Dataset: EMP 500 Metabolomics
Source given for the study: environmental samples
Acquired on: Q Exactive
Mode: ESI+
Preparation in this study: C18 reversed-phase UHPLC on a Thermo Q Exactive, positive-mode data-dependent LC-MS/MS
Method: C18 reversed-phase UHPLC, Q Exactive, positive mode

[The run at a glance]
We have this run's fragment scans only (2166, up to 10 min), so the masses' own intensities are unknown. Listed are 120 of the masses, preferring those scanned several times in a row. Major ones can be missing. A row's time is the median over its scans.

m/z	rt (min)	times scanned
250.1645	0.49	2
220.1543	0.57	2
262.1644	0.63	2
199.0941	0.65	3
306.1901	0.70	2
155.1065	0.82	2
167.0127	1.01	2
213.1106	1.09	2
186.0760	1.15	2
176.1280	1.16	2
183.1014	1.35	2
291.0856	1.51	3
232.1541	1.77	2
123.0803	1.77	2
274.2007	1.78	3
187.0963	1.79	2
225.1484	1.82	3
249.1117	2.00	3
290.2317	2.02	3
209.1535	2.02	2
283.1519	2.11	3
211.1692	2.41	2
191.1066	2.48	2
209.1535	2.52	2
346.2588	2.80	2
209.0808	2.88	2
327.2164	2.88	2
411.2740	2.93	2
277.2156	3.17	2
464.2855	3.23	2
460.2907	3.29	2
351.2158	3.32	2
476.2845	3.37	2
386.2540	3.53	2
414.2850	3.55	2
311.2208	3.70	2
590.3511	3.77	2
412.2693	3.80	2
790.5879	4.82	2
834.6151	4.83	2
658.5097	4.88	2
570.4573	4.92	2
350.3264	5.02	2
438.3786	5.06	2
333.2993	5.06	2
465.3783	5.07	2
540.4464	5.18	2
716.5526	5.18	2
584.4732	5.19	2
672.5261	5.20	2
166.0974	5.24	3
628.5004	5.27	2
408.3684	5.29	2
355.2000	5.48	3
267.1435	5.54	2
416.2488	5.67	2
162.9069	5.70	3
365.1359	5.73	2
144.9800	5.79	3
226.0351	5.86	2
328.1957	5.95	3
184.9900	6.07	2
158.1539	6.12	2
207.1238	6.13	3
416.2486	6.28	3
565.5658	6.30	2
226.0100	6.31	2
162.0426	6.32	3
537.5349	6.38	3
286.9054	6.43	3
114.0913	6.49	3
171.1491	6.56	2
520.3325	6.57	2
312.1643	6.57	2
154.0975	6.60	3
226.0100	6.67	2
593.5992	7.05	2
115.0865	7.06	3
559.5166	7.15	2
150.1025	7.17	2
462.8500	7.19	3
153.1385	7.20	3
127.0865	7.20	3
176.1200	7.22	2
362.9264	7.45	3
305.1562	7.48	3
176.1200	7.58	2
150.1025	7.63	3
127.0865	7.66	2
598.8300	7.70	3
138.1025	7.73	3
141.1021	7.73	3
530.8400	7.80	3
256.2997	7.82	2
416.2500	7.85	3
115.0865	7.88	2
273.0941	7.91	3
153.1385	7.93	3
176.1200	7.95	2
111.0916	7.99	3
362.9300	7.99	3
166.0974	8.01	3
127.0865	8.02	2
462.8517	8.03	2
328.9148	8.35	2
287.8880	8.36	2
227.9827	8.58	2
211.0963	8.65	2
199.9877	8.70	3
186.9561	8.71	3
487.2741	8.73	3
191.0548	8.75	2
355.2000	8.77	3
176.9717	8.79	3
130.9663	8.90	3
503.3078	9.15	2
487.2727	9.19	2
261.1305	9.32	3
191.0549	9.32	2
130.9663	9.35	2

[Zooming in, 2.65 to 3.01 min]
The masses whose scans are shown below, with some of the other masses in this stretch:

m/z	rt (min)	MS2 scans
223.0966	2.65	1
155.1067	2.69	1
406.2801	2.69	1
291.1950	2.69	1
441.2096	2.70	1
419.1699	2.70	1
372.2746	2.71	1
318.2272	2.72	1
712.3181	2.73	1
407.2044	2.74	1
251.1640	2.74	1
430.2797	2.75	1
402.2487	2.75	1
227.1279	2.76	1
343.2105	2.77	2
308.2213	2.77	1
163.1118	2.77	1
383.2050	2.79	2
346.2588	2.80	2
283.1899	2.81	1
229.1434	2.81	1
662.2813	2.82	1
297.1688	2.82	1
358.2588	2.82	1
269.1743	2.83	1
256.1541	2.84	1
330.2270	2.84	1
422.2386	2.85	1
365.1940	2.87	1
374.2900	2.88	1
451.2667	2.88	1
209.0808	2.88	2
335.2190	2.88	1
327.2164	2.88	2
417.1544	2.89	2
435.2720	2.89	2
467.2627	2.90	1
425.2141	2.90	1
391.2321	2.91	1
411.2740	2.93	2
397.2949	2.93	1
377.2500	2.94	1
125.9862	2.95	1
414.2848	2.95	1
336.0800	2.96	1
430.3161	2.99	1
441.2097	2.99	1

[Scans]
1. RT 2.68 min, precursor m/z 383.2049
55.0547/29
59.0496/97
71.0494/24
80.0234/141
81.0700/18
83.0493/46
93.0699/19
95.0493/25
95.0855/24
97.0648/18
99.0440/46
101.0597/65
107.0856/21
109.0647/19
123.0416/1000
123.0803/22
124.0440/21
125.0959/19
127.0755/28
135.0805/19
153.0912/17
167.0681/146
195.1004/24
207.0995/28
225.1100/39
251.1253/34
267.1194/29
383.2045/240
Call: Ion formula probably C18H32NaO7+. This spectrum alone may not be enough to confirm it.
Possible structures for C18H32O7 [M+Na]+ (probability):
- Tributyl citrate, CCCCOC(=O)CC(O)(CC(=O)OCCCC)C(=O)OCCCC 0.43
- something else 0.57
Peak assignments:
- 59.0496 C3H7O+
- 83.0493 C5H7O+
- 99.0440 C5H7O2+
- 101.0597 C5H9O2+
- 123.0416 C5H8NaO2+
- 167.0681 C7H12NaO3+
- 383.2045 precursor

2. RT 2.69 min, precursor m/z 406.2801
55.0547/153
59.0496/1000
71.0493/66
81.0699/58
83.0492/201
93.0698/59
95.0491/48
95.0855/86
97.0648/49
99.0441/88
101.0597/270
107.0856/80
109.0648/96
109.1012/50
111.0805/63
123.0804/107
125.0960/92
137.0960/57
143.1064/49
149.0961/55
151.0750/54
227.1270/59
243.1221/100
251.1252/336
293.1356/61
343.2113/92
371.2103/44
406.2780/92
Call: Ion C20H40NO7+, likely [M+NH4]+ of C20H36O7; structure open. A better scan would help confirm this.
Peak assignments:
- 55.0547 C4H7+
- 59.0496 C3H7O+
- 71.0493 C4H7O+
- 81.0699 C6H9+
- 83.0492 C5H7O+
- 93.0698 C7H9+
- 95.0491 C6H7O+
- 95.0855 C7H11+
- 97.0648 C6H9O+
- 99.0441 C5H7O2+
- 101.0597 C5H9O2+
- 107.0856 C8H11+
- 109.0648 C7H9O+
- 109.1012 C8H13+
- 111.0805 C7H11O+
- 123.0804 C8H11O+
- 125.0960 C8H13O+
- 137.0960 C9H13O+
- 143.1064 C8H15O2+
- 149.0961 C10H13O+
- 151.0750 C9H11O2+
- 343.2113 C18H31O6+
- 406.2780 precursor

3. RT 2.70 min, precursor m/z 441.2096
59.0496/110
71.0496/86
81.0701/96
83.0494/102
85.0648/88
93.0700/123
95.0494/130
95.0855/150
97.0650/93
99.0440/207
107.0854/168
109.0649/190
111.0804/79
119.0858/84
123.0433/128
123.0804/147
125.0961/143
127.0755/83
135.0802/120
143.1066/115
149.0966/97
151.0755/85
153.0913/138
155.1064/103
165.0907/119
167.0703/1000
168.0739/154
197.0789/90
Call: Low-mass fragments fit 149.0966 C10H13O+, 143.1066 C8H15O2+, 127.0755 C7H11O2+, 125.0961 C8H13O+, 123.0804 C8H11O+, 119.0858 C9H11+, 111.0804 C7H11O+, 109.0649 C7H9O+, 107.0854 C8H11+, 99.0440 C5H7O2+, 97.0650 C6H9O+, 95.0855 C7H11+, 95.0494 C6H7O+, 93.0700 C7H9+, 85.0648 C5H9O+, 83.0494 C5H7O+, 81.0701 C6H9+, 71.0496 C4H7O+, 59.0496 C3H7O+. Formula candidates: C22H33O9+, score 0.12.

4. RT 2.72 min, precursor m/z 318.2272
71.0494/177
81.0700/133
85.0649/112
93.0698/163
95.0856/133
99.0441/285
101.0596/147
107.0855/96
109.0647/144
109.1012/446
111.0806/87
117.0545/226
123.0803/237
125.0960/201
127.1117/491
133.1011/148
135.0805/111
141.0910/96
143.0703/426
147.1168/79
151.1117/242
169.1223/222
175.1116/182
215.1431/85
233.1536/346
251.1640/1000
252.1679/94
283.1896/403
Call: Ion C16H32NO5+, likely [M+NH4]+ of C16H28O5; structure open.
Peak assignments:
- 71.0494 C4H7O+
- 81.0700 C6H9+
- 85.0649 C5H9O+
- 93.0698 C7H9+
- 95.0856 C7H11+
- 99.0441 C5H7O2+
- 101.0596 C5H9O2+
- 107.0855 C8H11+
- 109.0647 C7H9O+
- 109.1012 C8H13+
- 111.0806 C7H11O+
- 117.0545 C5H9O3+
- 123.0803 C8H11O+
- 125.0960 C8H13O+
- 127.1117 C8H15O+
- 133.1011 C10H13+
- 135.0805 C9H11O+
- 141.0910 C8H13O2+
- 143.0703 C7H11O3+
- 147.1168 C11H15+
- 151.1117 C10H15O+
- 169.1223 C10H17O2+
- 215.1431 C15H19O+
- 233.1536 C15H21O2+
- 251.1640 C15H23O3+
- 283.1896 C16H27O4+ loss of H2O + NH3

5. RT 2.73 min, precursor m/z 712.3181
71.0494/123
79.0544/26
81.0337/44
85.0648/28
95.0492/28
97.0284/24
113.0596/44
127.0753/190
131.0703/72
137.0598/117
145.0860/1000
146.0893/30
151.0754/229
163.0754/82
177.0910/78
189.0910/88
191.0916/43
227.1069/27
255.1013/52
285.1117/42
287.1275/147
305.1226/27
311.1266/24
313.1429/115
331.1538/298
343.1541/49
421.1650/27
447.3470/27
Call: Ion formula probably C34H50NO15+.
Peak assignments:
- 71.0494 C4H7O+
- 81.0337 C5H5O+
- 113.0596 C6H9O2+
- 127.0753 C7H11O2+
- 131.0703 C6H11O3+
- 137.0598 C8H9O2+
- 145.0860 C7H13O3+
- 151.0754 C9H11O2+
- 163.0754 C10H11O2+
- 177.0910 C11H13O2+
- 189.0910 C12H13O2+
- 191.0916 C8H15O5+
- 255.1013 C16H15O3+
- 285.1117 C17H17O4+
- 287.1275 C17H19O4+
- 313.1429 C19H21O4+
- 331.1538 C19H23O5+
- 343.1541 C20H23O5+

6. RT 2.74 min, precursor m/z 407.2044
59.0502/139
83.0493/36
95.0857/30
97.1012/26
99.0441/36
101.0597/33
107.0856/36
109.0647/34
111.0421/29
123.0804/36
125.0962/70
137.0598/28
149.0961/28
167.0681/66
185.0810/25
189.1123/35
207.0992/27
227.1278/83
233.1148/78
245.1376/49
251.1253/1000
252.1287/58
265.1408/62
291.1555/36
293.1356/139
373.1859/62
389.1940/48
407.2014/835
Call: Ion C20H32NaO7+, likely [M+Na]+ of C20H32O7; structure open.
Peak assignments:
- 125.0962 C8H13O+
- 167.0681 C7H12NaO3+
- 227.1278 C12H19O4+
- 233.1148 C12H18NaO3+
- 245.1376 C12H21O5+
- 251.1253 C12H20NaO4+
- 265.1408 C13H22NaO4+
- 293.1356 C14H22NaO5+
- 389.1940 C20H30NaO6+ loss of H2O
- 407.2014 precursor

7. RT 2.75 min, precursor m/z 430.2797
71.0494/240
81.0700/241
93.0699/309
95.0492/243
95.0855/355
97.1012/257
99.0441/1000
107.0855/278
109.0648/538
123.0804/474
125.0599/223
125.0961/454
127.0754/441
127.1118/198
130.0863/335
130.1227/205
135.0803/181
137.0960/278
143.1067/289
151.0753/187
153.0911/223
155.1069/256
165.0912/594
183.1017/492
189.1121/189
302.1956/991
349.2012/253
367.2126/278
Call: Ion formula probably C22H40NO7+. Another ion of the same compound would help confirm this.
Peak assignments:
- 71.0494 C4H7O+
- 81.0700 C6H9+
- 93.0699 C7H9+
- 95.0492 C6H7O+
- 95.0855 C7H11+
- 97.1012 C7H13+
- 99.0441 C5H7O2+
- 107.0855 C8H11+
- 109.0648 C7H9O+
- 123.0804 C8H11O+
- 125.0599 C7H9O2+
- 125.0961 C8H13O+
- 127.0754 C7H11O2+
- 127.1118 C8H15O+
- 130.0863 C6H12NO2+
- 130.1227 C7H16NO+
- 135.0803 C9H11O+
- 137.0960 C9H13O+
- 143.1067 C8H15O2+
- 151.0753 C9H11O2+
- 153.0911 C9H13O2+
- 155.1069 C9H15O2+
- 165.0912 C10H13O2+
- 183.1017 C10H15O3+
- 189.1121 C9H17O4+
- 302.1956 C15H28NO5+
- 349.2012 C20H29O5+
- 367.2126 C20H31O6+

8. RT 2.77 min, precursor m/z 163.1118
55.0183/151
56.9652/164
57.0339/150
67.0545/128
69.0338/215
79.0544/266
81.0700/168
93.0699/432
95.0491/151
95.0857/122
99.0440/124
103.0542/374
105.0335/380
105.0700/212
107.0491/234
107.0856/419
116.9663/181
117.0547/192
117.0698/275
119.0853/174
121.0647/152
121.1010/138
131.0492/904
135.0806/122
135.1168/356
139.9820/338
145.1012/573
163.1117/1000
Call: Ion formula C11H15O+; adduct and structure open.
Possible structures for C11H16O2 [M+H-H2O]+ (probability):
- Dihydroactinidiolide, CC1(C)CCCC2(C)OC(=O)C=C12 0.04
- 3-hydroxy-3,7-dimethyl-2,3a,4,7a-tetrahydro-1H-inden-5-one, CC1=CC(=O)CC2C1CCC2(C)O 0.04
- CCC(O)C=CC=CC=CC(C)=O (in silico) 0.03
- something else 0.89
Peak assignments:
- 55.0183 C3H3O+
- 57.0339 C3H5O+
- 67.0545 C5H7+ loss of C6H8O
- 69.0338 C4H5O+ loss of C7H10
- 79.0544 C6H7+ loss of C5H8O
- 81.0700 C6H9+ loss of C5H6O
- 93.0699 C7H9+ loss of C4H6O
- 95.0491 C6H7O+ loss of C5H8
- 95.0857 C7H11+ loss of C4H4O
- 103.0542 C8H7+ loss of C3H8O
- 105.0335 C7H5O+ loss of C4H10
- 105.0700 C8H9+ loss of C3H6O
- 107.0491 C7H7O+ loss of C4H8
- 107.0856 C8H11+ loss of C3H4O
- 117.0698 C9H9+ loss of C2H6O
- 119.0853 C9H11+ loss of C2H4O
- 121.0647 C8H9O+ loss of C3H6
- 121.1010 C9H13+ loss of C2H2O
- 135.0806 C9H11O+ loss of C2H4
- 135.1168 C10H15+ loss of CO
- 145.1012 C11H13+ loss of H2O
- 163.1117 precursor

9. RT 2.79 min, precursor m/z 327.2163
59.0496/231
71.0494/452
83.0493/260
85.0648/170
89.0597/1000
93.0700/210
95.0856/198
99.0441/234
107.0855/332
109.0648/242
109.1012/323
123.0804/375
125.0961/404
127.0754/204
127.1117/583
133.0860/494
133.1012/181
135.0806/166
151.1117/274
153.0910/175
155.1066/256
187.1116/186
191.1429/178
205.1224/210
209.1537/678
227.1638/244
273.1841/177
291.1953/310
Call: Ion formula probably C18H31O5+.
Possible structures (probability):
- Antibiotic A 121, C=CC(C)(C)C1(C)OC=CC1(C)CC(=O)C(O)C(OC)C(C)O as [M+H]+ 0.14
- delta14-10-PhytoF, CCC(O)C=CC1OC(C(O)CCCCCCCC(=O)O)CC1O as [M+H-H2O]+ 0.05
- something else 0.81
Peak assignments:
- 59.0496 C3H7O+
- 71.0494 C4H7O+
- 83.0493 C5H7O+
- 85.0648 C5H9O+
- 93.0700 C7H9+
- 95.0856 C7H11+
- 99.0441 C5H7O2+
- 107.0855 C8H11+
- 109.0648 C7H9O+
- 109.1012 C8H13+
- 123.0804 C8H11O+
- 125.0961 C8H13O+
- 127.0754 C7H11O2+
- 127.1117 C8H15O+
- 133.1012 C10H13+
- 135.0806 C9H11O+
- 151.1117 C10H15O+
- 153.0910 C9H13O2+
- 155.1066 C9H15O2+
- 191.1429 C13H19O+
- 209.1537 C13H21O2+
- 227.1638 C13H23O3+
- 273.1841 C18H25O2+ loss of 3 H2O
- 291.1953 C18H27O3+ loss of 2 H2O

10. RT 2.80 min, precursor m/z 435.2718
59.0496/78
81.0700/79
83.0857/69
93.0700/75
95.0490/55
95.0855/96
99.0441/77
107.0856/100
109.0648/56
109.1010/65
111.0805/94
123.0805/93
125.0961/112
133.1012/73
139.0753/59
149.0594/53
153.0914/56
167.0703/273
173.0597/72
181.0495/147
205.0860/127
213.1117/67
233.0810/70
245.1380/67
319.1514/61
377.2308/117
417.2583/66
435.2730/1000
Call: Ion formula probably C25H39O6+. A better scan would help confirm this.
Peak assignments:
- 59.0496 C3H7O+
- 81.0700 C6H9+
- 83.0857 C6H11+
- 93.0700 C7H9+
- 95.0490 C6H7O+
- 95.0855 C7H11+
- 99.0441 C5H7O2+
- 107.0856 C8H11+
- 109.0648 C7H9O+
- 109.1010 C8H13+
- 111.0805 C7H11O+
- 123.0805 C8H11O+
- 125.0961 C8H13O+
- 133.1012 C10H13+
- 139.0753 C8H11O2+
- 149.0594 C9H9O2+
- 153.0914 C9H13O2+
- 167.0703 C9H11O3+
- 173.0597 C11H9O2+
- 181.0495 C9H9O4+
- 205.0860 C12H13O3+
- 213.1117 C11H17O4+
- 233.0810 C13H13O4+
- 245.1380 C12H21O5+
- 377.2308 C22H33O5+ loss of C3H6O
- 435.2730 precursor

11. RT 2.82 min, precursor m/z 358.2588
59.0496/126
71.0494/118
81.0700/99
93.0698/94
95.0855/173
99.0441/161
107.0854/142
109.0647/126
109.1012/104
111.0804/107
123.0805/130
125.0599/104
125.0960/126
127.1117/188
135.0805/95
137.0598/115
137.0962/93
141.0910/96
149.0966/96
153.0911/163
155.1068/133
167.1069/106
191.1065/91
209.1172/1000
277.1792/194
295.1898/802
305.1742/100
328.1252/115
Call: Ion C19H36NO5+, likely [M+NH4]+ of C19H32O5; structure open. A better scan would help confirm this.
Peak assignments:
- 59.0496 C3H7O+
- 71.0494 C4H7O+
- 81.0700 C6H9+
- 93.0698 C7H9+
- 95.0855 C7H11+
- 99.0441 C5H7O2+
- 107.0854 C8H11+
- 109.0647 C7H9O+
- 109.1012 C8H13+
- 111.0804 C7H11O+
- 123.0805 C8H11O+
- 125.0599 C7H9O2+
- 125.0960 C8H13O+
- 127.1117 C8H15O+
- 135.0805 C9H11O+
- 137.0598 C8H9O2+
- 137.0962 C9H13O+
- 141.0910 C8H13O2+
- 149.0966 C10H13O+
- 153.0911 C9H13O2+
- 155.1068 C9H15O2+
- 167.1069 C10H15O2+
- 191.1065 C12H15O2+
- 277.1792 C17H25O3+
- 295.1898 C17H27O4+

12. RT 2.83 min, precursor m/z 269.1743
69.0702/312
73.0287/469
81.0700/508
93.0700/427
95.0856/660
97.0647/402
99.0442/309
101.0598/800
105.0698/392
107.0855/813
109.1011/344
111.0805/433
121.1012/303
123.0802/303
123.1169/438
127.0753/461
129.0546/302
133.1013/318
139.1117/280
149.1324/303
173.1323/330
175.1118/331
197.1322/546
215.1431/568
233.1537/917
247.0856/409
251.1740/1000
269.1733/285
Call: Ion formula C15H25O4+; adduct and structure open.
Peak assignments:
- 69.0702 C5H9+
- 73.0287 C3H5O2+
- 81.0700 C6H9+
- 93.0700 C7H9+
- 95.0856 C7H11+
- 97.0647 C6H9O+
- 99.0442 C5H7O2+
- 101.0598 C5H9O2+
- 105.0698 C8H9+
- 107.0855 C8H11+
- 109.1011 C8H13+
- 111.0805 C7H11O+
- 121.1012 C9H13+
- 123.0802 C8H11O+
- 123.1169 C9H15+
- 127.0753 C7H11O2+
- 129.0546 C6H9O3+
- 133.1013 C10H13+
- 139.1117 C9H15O+
- 149.1324 C11H17+
- 173.1323 C13H17+
- 175.1118 C12H15O+
- 197.1322 C15H17+
- 215.1431 C15H19O+ loss of 3 H2O
- 233.1537 C15H21O2+ loss of 2 H2O
- 269.1733 precursor

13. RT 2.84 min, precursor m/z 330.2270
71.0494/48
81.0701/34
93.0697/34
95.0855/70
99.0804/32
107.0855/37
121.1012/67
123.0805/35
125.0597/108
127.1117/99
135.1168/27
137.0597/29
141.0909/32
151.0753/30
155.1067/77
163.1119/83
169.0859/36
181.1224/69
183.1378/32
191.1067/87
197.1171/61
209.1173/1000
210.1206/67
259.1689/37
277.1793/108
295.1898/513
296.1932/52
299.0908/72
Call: Ion C17H32NO5+, likely [M+NH4]+ of C17H28O5; structure open. Some main peaks are unassigned, so the spectrum may be mixed.

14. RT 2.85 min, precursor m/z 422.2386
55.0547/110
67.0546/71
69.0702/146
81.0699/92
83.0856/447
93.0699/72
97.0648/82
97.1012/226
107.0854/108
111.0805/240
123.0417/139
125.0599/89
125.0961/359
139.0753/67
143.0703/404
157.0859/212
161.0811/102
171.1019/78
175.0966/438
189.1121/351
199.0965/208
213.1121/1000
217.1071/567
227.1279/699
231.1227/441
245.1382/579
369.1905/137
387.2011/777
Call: Ion formula probably C19H36NO9+.
Peak assignments:
- 55.0547 C4H7+
- 67.0546 C5H7+
- 69.0702 C5H9+
- 81.0699 C6H9+
- 83.0856 C6H11+
- 93.0699 C7H9+
- 97.0648 C6H9O+
- 97.1012 C7H13+
- 107.0854 C8H11+
- 111.0805 C7H11O+
- 125.0599 C7H9O2+
- 125.0961 C8H13O+
- 139.0753 C8H11O2+
- 143.0703 C7H11O3+
- 157.0859 C8H13O3+
- 161.0811 C7H13O4+
- 171.1019 C9H15O3+
- 175.0966 C8H15O4+
- 189.1121 C9H17O4+
- 199.0965 C10H15O4+
- 213.1121 C11H17O4+
- 217.1071 C10H17O5+
- 227.1279 C12H19O4+
- 231.1227 C11H19O5+
- 245.1382 C12H21O5+
- 369.1905 C19H29O7+ loss of 2 H2O + NH3
- 387.2011 C19H31O8+ loss of H2O + NH3

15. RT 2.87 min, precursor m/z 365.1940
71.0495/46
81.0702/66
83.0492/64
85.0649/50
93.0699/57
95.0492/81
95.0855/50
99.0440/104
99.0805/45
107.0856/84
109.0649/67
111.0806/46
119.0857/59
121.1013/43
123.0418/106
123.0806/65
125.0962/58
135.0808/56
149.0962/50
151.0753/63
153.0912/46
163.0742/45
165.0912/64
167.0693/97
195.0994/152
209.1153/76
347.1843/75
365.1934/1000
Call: Losses from the precursor: H2O to 347.1843. Low-mass fragments fit 149.0962 C10H13O+, 135.0808 C9H11O+, 125.0962 C8H13O+, 123.0806 C8H11O+, 121.1013 C9H13+, 119.0857 C9H11+, 111.0806 C7H11O+, 109.0649 C7H9O+, 107.0856 C8H11+, 99.0805 C6H11O+, 99.0440 C5H7O2+, 95.0855 C7H11+, 95.0492 C6H7O+, 93.0699 C7H9+, 85.0649 C5H9O+, 83.0492 C5H7O+, 81.0702 C6H9+, 71.0495 C4H7O+.

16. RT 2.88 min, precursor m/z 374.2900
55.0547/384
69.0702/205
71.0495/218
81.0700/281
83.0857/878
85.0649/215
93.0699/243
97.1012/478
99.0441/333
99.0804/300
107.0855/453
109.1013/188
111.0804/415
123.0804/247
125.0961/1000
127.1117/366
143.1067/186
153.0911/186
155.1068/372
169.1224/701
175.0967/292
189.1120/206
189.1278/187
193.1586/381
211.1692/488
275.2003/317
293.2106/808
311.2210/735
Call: Ion C20H40NO5+, likely [M+NH4]+ of C20H36O5; structure open.
Peak assignments:
- 55.0547 C4H7+
- 69.0702 C5H9+
- 71.0495 C4H7O+
- 81.0700 C6H9+
- 83.0857 C6H11+
- 85.0649 C5H9O+
- 93.0699 C7H9+
- 97.1012 C7H13+
- 99.0441 C5H7O2+
- 99.0804 C6H11O+
- 107.0855 C8H11+
- 109.1013 C8H13+
- 111.0804 C7H11O+
- 123.0804 C8H11O+
- 125.0961 C8H13O+
- 127.1117 C8H15O+
- 143.1067 C8H15O2+
- 153.0911 C9H13O2+
- 155.1068 C9H15O2+
- 169.1224 C10H17O2+
- 175.0967 C8H15O4+
- 189.1120 C9H17O4+
- 189.1278 C13H17O+
- 193.1586 C13H21O+
- 211.1692 C13H23O2+
- 275.2003 C18H27O2+
- 293.2106 C18H29O3+
- 311.2210 C18H31O4+

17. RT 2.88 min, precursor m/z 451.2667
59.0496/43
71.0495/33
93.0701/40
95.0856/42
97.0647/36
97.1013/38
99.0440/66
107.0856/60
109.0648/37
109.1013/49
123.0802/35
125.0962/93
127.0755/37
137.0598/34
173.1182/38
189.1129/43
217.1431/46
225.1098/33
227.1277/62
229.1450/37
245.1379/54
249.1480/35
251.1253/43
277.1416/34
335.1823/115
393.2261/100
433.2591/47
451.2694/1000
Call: Low-mass fragments fit 127.0755 C7H11O2+, 125.0962 C8H13O+, 109.1013 C8H13+, 109.0648 C7H9O+, 107.0856 C8H11+, 99.0440 C5H7O2+, 97.1013 C7H13+, 97.0647 C6H9O+, 95.0856 C7H11+, 93.0701 C7H9+, 71.0495 C4H7O+, 59.0496 C3H7O+. Formula candidates: C23H40NaO7+, score 0.27.

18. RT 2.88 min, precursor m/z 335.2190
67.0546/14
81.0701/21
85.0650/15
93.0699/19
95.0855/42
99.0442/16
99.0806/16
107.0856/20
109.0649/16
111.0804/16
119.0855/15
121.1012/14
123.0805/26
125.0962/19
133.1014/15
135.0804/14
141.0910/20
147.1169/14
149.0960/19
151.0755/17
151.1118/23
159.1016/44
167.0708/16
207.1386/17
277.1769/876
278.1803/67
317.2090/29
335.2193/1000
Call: Ion formula probably C18H32NaO4+. A better scan would help confirm this.
Peak assignments:
- 95.0855 C7H11+
- 159.1016 C8H15O3+
- 277.1769 C15H26NaO3+ loss of C3H6O
- 335.2193 precursor

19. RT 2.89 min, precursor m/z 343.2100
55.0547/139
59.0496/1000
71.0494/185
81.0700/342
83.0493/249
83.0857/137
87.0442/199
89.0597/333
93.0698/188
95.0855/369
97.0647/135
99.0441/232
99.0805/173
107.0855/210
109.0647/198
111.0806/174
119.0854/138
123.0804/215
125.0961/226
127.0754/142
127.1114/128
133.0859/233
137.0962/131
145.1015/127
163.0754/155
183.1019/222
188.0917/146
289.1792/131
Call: Ion formula probably C18H31O6+.
Peak assignments:
- 55.0547 C4H7+
- 59.0496 C3H7O+
- 71.0494 C4H7O+
- 81.0700 C6H9+
- 83.0493 C5H7O+
- 83.0857 C6H11+
- 87.0442 C4H7O2+
- 89.0597 C4H9O2+
- 93.0698 C7H9+
- 95.0855 C7H11+
- 97.0647 C6H9O+
- 99.0441 C5H7O2+
- 99.0805 C6H11O+
- 107.0855 C8H11+
- 109.0647 C7H9O+
- 111.0806 C7H11O+
- 119.0854 C9H11+
- 123.0804 C8H11O+
- 125.0961 C8H13O+
- 127.0754 C7H11O2+
- 127.1114 C8H15O+
- 133.0859 C6H13O3+
- 137.0962 C9H13O+
- 145.1015 C11H13+
- 163.0754 C10H11O2+
- 183.1019 C10H15O3+
- 289.1792 C18H25O3+ loss of 3 H2O

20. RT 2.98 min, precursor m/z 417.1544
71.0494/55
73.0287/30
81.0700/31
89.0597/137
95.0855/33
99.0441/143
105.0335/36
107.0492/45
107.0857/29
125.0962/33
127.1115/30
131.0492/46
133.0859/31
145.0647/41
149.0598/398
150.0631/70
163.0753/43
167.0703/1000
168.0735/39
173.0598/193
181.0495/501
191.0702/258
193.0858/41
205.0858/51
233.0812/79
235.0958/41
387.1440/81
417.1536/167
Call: Ion C22H25O8+, likely [M+H]+ of C22H24O8; structure open.
Possible structures (probability):
- COc1cc(C2OCC3C(c4cc(OC)c5c(c4)OCO5)OCC23)cc(OC)c1O as [M+H]+ 0.07
- COc1cc(C2OCC3C(c4cc(OC)c(O)c(OC)c4)OCC23)cc(C=O)c1O as [M+H]+ 0.04
- Ciwujiatone, COc1cc(C(=O)C2COC(c3cc(OC)c(O)c(OC)c3)C2CO)cc(OC)c1O as [M+H-H2O]+ 0.04
- 1-Acetoxypinoresinol, COc1cc(C2OCC3(OC(C)=O)C(c4ccc(O)c(OC)c4)OCC23)ccc1O as [M+H]+ 0.04
- something else 0.81
Peak assignments:
- 71.0494 C4H7O+
- 89.0597 C4H9O2+
- 99.0441 C5H7O2+
- 107.0492 C7H7O+
- 131.0492 C9H7O+
- 145.0647 C10H9O+
- 149.0598 C9H9O2+
- 163.0753 C10H11O2+
- 167.0703 C9H11O3+
- 173.0598 C11H9O2+
- 181.0495 C9H9O4+
- 191.0702 C11H11O3+
- 193.0858 C11H13O3+
- 205.0858 C12H13O3+
- 233.0812 C13H13O4+
- 235.0958 C13H15O4+
- 387.1440 C21H23O7+ loss of CH2O
- 417.1536 precursor

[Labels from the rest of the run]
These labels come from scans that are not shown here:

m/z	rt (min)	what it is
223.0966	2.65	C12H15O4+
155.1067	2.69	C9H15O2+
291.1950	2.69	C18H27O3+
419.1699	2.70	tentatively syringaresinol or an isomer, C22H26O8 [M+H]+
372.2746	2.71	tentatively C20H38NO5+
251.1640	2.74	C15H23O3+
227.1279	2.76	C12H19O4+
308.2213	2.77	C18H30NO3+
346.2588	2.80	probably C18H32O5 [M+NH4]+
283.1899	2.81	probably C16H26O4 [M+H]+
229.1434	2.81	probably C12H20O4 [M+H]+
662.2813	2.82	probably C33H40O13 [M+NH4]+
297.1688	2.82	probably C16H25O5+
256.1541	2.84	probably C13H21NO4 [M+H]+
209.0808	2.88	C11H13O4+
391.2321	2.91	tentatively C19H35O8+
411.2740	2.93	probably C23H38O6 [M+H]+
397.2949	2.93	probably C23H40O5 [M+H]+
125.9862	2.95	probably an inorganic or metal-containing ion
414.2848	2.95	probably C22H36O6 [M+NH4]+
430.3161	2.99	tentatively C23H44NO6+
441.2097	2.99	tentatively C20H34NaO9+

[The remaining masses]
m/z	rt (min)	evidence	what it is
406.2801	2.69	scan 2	probably C20H36O7 [M+NH4]+
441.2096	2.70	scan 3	unlabelled
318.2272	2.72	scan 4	probably C16H28O5 [M+NH4]+
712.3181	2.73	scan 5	tentatively C34H50NO15+
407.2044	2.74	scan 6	probably C20H32O7 [M+Na]+
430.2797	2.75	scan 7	tentatively C22H40NO7+
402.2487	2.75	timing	probably [M+NH4]+ of the molecule that gives 407.2044 (C20H32O7)
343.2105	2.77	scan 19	tentatively C18H31O6+
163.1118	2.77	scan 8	C11H15O+
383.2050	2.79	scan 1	tentatively C18H32NaO7+
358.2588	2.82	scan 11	probably C19H32O5 [M+NH4]+
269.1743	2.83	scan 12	C15H25O4+
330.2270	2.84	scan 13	probably C17H28O5 [M+NH4]+ (the spectrum may be mixed)
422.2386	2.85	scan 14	tentatively C19H36NO9+
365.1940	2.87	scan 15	unlabelled
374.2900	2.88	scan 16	probably C20H36O5 [M+NH4]+
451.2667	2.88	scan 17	unlabelled
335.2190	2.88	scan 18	tentatively C18H32NaO4+
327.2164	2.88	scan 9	tentatively C18H31O5+
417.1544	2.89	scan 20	probably C22H24O8 [M+H]+
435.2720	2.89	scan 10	tentatively C25H39O6+
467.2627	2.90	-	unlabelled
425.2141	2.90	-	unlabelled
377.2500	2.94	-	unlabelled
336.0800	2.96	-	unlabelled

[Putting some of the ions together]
- At 2.74 min, 2 masses probably come from one molecule, C20H32O7: 407.2044 [M+Na]+ and 402.2487 [M+NH4]+.